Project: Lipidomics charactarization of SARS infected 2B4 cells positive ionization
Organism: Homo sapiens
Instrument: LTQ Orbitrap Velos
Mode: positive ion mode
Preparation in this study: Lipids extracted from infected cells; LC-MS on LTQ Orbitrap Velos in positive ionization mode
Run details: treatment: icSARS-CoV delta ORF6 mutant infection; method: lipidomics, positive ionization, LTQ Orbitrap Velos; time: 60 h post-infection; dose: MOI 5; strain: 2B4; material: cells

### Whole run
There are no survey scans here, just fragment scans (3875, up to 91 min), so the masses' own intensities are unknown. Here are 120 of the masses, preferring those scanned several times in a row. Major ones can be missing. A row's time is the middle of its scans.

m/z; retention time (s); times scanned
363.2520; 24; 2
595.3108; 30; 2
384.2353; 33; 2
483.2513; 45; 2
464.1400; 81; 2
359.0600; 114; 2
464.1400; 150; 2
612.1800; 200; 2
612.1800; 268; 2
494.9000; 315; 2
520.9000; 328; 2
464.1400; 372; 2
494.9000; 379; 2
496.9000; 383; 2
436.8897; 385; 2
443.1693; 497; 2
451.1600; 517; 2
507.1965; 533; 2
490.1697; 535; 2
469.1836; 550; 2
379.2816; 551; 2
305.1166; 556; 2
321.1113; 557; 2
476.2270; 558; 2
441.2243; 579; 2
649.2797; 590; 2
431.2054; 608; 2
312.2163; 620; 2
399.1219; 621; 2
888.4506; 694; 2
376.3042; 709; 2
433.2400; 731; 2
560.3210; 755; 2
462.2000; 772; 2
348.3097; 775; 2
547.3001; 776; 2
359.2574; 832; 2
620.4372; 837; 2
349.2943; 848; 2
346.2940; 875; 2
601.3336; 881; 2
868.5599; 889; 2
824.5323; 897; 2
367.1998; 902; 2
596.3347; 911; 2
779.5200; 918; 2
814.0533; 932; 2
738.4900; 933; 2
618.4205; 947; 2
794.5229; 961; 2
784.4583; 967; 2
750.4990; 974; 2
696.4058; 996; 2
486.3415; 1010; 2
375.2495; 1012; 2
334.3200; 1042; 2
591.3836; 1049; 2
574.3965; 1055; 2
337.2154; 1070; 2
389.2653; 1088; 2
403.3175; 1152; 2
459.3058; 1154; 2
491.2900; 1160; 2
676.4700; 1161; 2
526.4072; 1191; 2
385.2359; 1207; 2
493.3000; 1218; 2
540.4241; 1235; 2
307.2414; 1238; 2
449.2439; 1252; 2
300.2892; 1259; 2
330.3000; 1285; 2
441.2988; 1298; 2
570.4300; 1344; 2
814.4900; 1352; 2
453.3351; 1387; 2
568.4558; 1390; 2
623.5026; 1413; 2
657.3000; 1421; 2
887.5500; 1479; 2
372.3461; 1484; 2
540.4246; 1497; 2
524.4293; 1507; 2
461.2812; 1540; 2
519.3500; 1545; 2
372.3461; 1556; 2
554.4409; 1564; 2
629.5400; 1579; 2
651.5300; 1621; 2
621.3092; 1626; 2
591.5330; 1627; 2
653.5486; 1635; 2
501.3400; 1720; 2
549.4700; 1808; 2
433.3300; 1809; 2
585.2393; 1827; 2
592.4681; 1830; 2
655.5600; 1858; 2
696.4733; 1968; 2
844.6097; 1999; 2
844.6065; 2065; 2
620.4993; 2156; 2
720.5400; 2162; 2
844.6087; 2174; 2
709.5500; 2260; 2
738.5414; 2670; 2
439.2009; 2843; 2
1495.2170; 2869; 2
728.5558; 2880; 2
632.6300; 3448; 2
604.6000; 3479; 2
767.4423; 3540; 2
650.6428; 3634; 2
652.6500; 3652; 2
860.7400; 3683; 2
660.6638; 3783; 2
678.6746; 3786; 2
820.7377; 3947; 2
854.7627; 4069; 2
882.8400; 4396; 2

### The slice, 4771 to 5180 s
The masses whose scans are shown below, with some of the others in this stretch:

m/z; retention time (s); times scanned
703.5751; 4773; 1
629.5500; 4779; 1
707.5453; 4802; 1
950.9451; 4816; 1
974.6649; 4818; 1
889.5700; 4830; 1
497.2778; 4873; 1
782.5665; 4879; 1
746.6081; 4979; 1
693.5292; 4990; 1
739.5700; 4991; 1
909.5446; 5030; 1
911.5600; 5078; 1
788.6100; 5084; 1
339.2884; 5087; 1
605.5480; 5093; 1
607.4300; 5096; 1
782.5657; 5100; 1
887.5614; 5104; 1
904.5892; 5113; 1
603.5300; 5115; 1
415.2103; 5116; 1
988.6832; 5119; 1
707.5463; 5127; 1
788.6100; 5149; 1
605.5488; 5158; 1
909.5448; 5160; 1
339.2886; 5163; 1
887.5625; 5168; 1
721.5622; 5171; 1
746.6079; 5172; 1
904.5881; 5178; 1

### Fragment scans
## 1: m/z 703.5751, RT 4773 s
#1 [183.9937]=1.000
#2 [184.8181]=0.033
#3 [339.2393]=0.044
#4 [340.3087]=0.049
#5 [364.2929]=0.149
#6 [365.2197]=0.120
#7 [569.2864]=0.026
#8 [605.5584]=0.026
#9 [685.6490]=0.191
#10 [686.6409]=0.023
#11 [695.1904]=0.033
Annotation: Formula candidates: C39H80N2O6P+, score 0.10.

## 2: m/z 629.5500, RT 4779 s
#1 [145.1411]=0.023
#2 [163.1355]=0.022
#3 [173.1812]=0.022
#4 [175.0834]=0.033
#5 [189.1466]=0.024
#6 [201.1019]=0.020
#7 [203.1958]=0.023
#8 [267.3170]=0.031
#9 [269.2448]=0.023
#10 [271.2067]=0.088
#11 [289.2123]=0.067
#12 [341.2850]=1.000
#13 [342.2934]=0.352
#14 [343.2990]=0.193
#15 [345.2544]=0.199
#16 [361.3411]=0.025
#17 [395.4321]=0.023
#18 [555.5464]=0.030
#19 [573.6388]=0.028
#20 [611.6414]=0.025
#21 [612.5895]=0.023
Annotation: Best ion formula, uncertain: C41H73O4+.
Annotated peaks: m/z 343.2990 C24H39O+ | m/z 342.2934 C24H38O+• | m/z 341.2850 C24H37O+ | m/z 271.2067 C19H27O+

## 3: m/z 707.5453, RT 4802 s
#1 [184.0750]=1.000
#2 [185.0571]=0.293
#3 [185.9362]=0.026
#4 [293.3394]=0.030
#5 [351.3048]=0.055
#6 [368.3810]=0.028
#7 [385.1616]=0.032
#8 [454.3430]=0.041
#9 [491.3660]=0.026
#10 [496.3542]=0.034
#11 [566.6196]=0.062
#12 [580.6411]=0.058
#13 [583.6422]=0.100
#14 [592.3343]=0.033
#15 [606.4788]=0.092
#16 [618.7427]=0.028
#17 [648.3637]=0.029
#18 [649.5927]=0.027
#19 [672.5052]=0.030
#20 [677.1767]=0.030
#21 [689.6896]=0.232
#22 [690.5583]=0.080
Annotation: Tentatively the lipid SM 36:4;O2 (C41H77N2O6P, [M+H-H2O]+).
Annotated peaks: m/z 454.3430 C26H49NO3P+ | m/z 351.3048 C26H39+ | m/z 185.0571 C5H14O5P+ | m/z 184.0750 C12H10NO+

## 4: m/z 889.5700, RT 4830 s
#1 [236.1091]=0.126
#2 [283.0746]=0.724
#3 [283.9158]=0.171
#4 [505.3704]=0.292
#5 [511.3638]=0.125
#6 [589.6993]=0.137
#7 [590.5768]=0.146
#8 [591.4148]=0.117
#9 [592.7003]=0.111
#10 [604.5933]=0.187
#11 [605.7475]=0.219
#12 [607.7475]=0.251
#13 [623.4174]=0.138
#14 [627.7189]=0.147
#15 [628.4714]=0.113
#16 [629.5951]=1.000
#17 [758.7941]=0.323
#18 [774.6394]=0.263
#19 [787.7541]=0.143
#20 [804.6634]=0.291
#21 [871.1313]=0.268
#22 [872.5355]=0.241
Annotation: Best ion formula, uncertain: C47H84O13P+. The selected precursor is its M+2 isotope peak.

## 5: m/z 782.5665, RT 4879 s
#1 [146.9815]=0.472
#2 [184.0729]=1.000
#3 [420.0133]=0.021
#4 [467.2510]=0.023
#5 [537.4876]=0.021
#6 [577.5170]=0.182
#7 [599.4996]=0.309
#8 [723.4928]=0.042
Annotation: The ion is C42H82NNaO8P+. Likely class: Glycerophospholipids.
Annotated peaks: m/z 723.4928 C39H73NaO8P+ (loss of C3H9N) | m/z 146.9815 C2H5NaO4P+

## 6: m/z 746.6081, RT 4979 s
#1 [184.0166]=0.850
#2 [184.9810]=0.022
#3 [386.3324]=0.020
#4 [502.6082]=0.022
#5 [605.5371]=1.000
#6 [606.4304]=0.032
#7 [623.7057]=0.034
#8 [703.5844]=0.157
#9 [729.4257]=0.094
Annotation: Formula candidates: C42H85NO7P+, score 0.10.

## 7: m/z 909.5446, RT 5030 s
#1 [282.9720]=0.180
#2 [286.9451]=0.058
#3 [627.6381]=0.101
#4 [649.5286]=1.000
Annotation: Likely formula C49H81O13P ([M+H]+, ion C49H82O13P+).
Annotated peaks: m/z 649.5286 C40H74O4P+

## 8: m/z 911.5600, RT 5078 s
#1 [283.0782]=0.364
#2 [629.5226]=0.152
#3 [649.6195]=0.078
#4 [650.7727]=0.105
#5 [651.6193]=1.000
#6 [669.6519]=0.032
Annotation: Best ion formula, uncertain: C47H85NaO13P+. This scan alone may not settle the call.

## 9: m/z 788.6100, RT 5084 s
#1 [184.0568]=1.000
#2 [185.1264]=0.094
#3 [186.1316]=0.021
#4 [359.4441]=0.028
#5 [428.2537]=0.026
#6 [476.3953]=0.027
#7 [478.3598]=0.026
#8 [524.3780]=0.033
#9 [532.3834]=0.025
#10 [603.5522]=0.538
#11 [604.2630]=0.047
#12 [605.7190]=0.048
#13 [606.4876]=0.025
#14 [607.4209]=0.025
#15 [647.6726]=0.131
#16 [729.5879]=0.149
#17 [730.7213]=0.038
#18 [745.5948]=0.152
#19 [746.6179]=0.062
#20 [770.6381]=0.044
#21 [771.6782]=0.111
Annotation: Best ion formula, uncertain: C44H87NO8P+. This scan alone may not settle the call.

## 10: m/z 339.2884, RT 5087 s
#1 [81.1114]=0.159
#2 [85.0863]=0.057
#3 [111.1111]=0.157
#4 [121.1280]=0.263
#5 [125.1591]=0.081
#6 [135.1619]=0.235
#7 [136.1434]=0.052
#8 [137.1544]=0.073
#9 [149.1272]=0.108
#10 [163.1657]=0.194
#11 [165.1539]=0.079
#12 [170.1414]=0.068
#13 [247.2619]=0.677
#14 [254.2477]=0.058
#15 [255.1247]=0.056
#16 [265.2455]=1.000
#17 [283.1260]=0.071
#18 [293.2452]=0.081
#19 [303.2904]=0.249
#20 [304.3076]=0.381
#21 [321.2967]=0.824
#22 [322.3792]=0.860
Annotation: Best ion formula, uncertain: C21H39O3+. This scan alone may not settle the call. Some main peaks are unassigned, so the spectrum may be mixed.

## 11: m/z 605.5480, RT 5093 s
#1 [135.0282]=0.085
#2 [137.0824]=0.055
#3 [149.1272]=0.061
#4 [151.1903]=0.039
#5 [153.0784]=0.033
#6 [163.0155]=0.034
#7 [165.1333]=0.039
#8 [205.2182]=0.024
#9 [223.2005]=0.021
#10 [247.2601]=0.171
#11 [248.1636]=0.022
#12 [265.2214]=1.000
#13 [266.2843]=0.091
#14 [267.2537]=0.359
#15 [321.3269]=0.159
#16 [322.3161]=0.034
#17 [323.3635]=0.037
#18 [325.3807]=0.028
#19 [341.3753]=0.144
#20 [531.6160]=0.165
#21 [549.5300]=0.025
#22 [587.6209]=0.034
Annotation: Best ion formula, uncertain: C39H73O4+. Some main peaks are unassigned, so the spectrum may be mixed.

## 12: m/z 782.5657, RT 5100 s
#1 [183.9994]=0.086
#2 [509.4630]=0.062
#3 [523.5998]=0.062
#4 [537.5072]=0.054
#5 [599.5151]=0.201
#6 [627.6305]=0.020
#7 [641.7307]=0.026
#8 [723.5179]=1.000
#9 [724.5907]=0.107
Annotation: Tentatively the lipid PC 36:4 (C44H80NO8P, [M+H]+). This scan alone may not settle the call.
Annotated peaks: m/z 723.5179 C41H74NO7P+• | m/z 183.9994 C3H7NO6P+

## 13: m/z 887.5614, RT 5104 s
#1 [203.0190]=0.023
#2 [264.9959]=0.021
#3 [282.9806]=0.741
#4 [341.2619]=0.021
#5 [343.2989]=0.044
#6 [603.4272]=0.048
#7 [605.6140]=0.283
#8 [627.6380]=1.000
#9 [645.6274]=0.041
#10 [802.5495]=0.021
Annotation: Best ion formula, uncertain: C47H84O13P+. This scan alone may not settle the call.

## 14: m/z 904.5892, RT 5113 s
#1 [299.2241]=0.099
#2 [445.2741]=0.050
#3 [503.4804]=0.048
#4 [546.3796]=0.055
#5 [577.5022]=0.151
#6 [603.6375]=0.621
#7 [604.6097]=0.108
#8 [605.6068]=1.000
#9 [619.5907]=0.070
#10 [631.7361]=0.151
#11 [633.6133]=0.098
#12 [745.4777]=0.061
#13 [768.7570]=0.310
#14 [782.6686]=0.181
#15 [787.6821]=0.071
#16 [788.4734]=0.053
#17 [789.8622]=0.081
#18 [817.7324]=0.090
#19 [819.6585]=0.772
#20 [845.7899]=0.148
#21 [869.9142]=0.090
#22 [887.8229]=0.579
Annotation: Best ion formula, uncertain: C47H87NO13P+. Some main peaks are unassigned, so the spectrum may be mixed.

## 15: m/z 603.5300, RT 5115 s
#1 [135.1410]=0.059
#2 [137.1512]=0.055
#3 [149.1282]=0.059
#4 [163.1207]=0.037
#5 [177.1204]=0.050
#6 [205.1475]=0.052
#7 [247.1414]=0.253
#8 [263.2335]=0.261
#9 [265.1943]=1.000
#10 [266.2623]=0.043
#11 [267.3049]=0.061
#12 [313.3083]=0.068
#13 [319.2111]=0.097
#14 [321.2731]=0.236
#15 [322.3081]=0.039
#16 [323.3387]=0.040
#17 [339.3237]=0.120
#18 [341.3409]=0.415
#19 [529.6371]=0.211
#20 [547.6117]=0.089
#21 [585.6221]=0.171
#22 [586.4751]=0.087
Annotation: Best ion formula, uncertain: C39H71O4+. This scan alone may not settle the call.
Annotated peaks: m/z 341.3409 C22H45O2+ | m/z 339.3237 C22H43O2+ | m/z 313.3083 C20H41O2+ | m/z 267.3049 C19H39+ | m/z 265.1943 C20H25+

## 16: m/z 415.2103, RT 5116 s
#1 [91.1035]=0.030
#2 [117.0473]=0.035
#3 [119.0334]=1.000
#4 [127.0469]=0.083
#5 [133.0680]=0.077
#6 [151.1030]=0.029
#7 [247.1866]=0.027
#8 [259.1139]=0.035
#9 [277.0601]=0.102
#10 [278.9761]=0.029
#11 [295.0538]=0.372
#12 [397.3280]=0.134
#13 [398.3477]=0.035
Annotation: Best ion formula, uncertain: C24H31O6+. This scan alone may not settle the call.
Annotated peaks: m/z 119.0334 C4H7O4+

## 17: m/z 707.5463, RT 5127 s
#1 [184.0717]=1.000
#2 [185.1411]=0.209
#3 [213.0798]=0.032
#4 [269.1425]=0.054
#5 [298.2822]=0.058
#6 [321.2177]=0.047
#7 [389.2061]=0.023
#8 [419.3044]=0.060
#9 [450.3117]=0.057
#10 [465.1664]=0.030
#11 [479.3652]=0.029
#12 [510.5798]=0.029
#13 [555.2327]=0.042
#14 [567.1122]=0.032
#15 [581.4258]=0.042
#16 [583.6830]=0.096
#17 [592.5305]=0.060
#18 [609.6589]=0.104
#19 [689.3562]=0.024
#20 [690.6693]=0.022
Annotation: Best ion formula, uncertain: C41H76N2O5P+.

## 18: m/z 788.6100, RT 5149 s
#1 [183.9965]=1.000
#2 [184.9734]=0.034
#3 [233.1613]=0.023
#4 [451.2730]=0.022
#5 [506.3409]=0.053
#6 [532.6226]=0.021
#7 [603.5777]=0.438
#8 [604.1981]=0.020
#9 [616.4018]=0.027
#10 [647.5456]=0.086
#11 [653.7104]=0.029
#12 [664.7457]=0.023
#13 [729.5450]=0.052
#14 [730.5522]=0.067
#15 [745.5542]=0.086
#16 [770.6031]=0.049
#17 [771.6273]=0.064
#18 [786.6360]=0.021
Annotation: Best ion formula, uncertain: C44H87NO8P+. This scan alone may not settle the call.

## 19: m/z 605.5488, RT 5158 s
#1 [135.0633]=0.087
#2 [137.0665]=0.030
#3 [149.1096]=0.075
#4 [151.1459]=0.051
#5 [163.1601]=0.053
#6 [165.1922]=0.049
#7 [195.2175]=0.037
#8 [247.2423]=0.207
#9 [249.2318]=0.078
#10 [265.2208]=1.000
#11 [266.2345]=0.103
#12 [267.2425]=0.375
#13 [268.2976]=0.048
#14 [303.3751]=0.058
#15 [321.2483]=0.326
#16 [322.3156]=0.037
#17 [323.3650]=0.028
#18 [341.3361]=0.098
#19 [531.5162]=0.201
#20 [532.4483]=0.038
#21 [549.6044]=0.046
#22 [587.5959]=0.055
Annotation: Best ion formula, uncertain: C39H73O4+.

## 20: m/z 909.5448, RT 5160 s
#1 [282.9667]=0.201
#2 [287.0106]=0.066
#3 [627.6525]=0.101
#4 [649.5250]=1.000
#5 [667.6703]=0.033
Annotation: Likely formula C49H81O13P ([M+H]+, ion C49H82O13P+). Likely class: Glycerophospholipids.
Annotated peaks: m/z 649.5250 C36H73O9+ | m/z 287.0106 C14H8O5P+

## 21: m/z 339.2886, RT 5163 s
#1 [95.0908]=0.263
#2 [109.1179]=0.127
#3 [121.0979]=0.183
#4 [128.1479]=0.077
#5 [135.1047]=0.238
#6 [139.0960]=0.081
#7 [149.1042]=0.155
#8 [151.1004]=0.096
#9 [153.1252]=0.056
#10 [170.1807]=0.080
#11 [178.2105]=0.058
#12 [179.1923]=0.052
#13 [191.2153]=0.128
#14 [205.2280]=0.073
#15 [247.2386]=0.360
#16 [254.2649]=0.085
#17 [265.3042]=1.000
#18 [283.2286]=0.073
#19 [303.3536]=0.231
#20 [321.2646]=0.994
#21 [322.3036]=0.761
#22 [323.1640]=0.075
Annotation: Best ion formula, uncertain: C21H39O3+. This scan alone may not settle the call. Some main peaks are unassigned, so the spectrum may be mixed.

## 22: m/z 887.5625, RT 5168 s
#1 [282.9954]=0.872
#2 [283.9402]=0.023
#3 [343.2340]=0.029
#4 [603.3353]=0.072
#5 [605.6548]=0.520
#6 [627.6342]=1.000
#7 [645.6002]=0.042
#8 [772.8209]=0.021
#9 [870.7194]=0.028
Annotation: Best ion formula, uncertain: C47H84O13P+. This scan alone may not settle the call. Some main peaks are unassigned, so the spectrum may be mixed.

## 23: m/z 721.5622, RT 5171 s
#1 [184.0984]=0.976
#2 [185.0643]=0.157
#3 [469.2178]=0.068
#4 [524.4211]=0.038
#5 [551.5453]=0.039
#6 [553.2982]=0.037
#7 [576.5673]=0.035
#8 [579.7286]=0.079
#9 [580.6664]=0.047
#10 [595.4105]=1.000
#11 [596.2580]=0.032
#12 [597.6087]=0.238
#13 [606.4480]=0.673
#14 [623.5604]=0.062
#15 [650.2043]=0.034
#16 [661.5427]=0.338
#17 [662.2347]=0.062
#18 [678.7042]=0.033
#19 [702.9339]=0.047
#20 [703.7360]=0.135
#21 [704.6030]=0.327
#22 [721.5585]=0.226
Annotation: Best ion formula, uncertain: C42H78N2O5P+. This scan alone may not settle the call.
Annotated peaks: m/z 721.5585 precursor | m/z 661.5427 C40H74N2O3P+ (loss of C2H4O2) | m/z 606.4480 C35H63N2O4P+• | m/z 597.6087 C41H77N2+ (loss of CHO5P) | m/z 184.0984 C12H12N2+•

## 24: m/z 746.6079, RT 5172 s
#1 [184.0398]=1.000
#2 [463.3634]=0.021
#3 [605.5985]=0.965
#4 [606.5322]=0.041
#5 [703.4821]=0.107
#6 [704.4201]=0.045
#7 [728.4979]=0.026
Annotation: Formula candidates: C42H85NO7P+, score 0.10.

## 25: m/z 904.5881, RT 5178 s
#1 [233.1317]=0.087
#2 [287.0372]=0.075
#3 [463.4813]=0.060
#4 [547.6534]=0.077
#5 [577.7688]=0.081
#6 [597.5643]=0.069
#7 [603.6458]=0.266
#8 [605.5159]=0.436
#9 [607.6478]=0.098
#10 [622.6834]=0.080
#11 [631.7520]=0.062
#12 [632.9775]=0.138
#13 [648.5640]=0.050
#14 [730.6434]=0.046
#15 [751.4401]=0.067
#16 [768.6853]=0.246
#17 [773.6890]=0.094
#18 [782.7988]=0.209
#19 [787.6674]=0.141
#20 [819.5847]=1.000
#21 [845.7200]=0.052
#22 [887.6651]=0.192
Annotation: Best ion formula, uncertain: C47H87NO13P+. Likely class: Glycerophospholipids.
Annotated peaks: m/z 751.4401 C37H68O13P+ (loss of C10H19N) | m/z 605.5159 C38H69O5+ | m/z 603.6458 C42H83O+ | m/z 233.1317 C18H17+

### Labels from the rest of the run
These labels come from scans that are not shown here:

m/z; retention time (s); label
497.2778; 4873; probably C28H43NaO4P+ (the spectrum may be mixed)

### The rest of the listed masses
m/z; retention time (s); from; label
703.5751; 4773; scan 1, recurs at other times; not assigned (perhaps background, or a peak's tail)
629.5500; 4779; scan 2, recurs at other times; tentatively C41H73O4+ (perhaps background, or a peak's tail)
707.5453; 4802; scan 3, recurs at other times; tentatively SM 36:4;O2, C41H77N2O6P [M+H-H2O]+ (perhaps background, or a peak's tail)
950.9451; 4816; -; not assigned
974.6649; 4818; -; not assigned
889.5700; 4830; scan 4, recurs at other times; perhaps an isotope peak of C47H84O13P+ (perhaps background, or a peak's tail)
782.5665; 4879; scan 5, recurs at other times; C42H82NNaO8P+ (perhaps background, or a peak's tail)
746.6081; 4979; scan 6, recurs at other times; not assigned (perhaps background, or a peak's tail)
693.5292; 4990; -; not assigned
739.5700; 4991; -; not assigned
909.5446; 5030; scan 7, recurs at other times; probably C49H81O13P [M+H]+ (perhaps background, or a peak's tail)
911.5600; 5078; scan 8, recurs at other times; tentatively C47H85NaO13P+ (perhaps background, or a peak's tail)
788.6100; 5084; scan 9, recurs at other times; tentatively C44H87NO8P+ (perhaps background, or a peak's tail)
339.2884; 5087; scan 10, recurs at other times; tentatively C21H39O3+ (the spectrum may be mixed) (perhaps background, or a peak's tail)
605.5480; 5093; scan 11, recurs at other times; tentatively C39H73O4+ (the spectrum may be mixed) (perhaps background, or a peak's tail)
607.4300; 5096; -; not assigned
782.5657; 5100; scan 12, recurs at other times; tentatively PC 36:4, C44H80NO8P [M+H]+ (perhaps background, or a peak's tail)
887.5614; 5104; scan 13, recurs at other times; tentatively C47H84O13P+ (perhaps background, or a peak's tail)
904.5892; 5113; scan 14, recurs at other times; tentatively C47H87NO13P+ (the spectrum may be mixed) (perhaps background, or a peak's tail)
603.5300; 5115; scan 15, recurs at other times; tentatively C39H71O4+ (perhaps background, or a peak's tail)
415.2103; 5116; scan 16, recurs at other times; tentatively C24H31O6+ (perhaps background, or a peak's tail)
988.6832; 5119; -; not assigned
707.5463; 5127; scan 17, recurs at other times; tentatively C41H76N2O5P+ (perhaps background, or a peak's tail)
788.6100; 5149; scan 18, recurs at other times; tentatively C44H87NO8P+ (perhaps background, or a peak's tail)
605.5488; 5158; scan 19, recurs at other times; tentatively C39H73O4+ (perhaps background, or a peak's tail)
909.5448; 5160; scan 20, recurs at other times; probably C49H81O13P [M+H]+ (perhaps background, or a peak's tail)
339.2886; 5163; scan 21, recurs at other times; tentatively C21H39O3+ (the spectrum may be mixed) (perhaps background, or a peak's tail)
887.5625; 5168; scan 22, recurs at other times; tentatively C47H84O13P+ (the spectrum may be mixed) (perhaps background, or a peak's tail)
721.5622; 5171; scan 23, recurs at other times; tentatively C42H78N2O5P+ (perhaps background, or a peak's tail)
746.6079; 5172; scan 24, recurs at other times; not assigned (perhaps background, or a peak's tail)
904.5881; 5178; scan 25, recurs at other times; tentatively C47H87NO13P+ (perhaps background, or a peak's tail)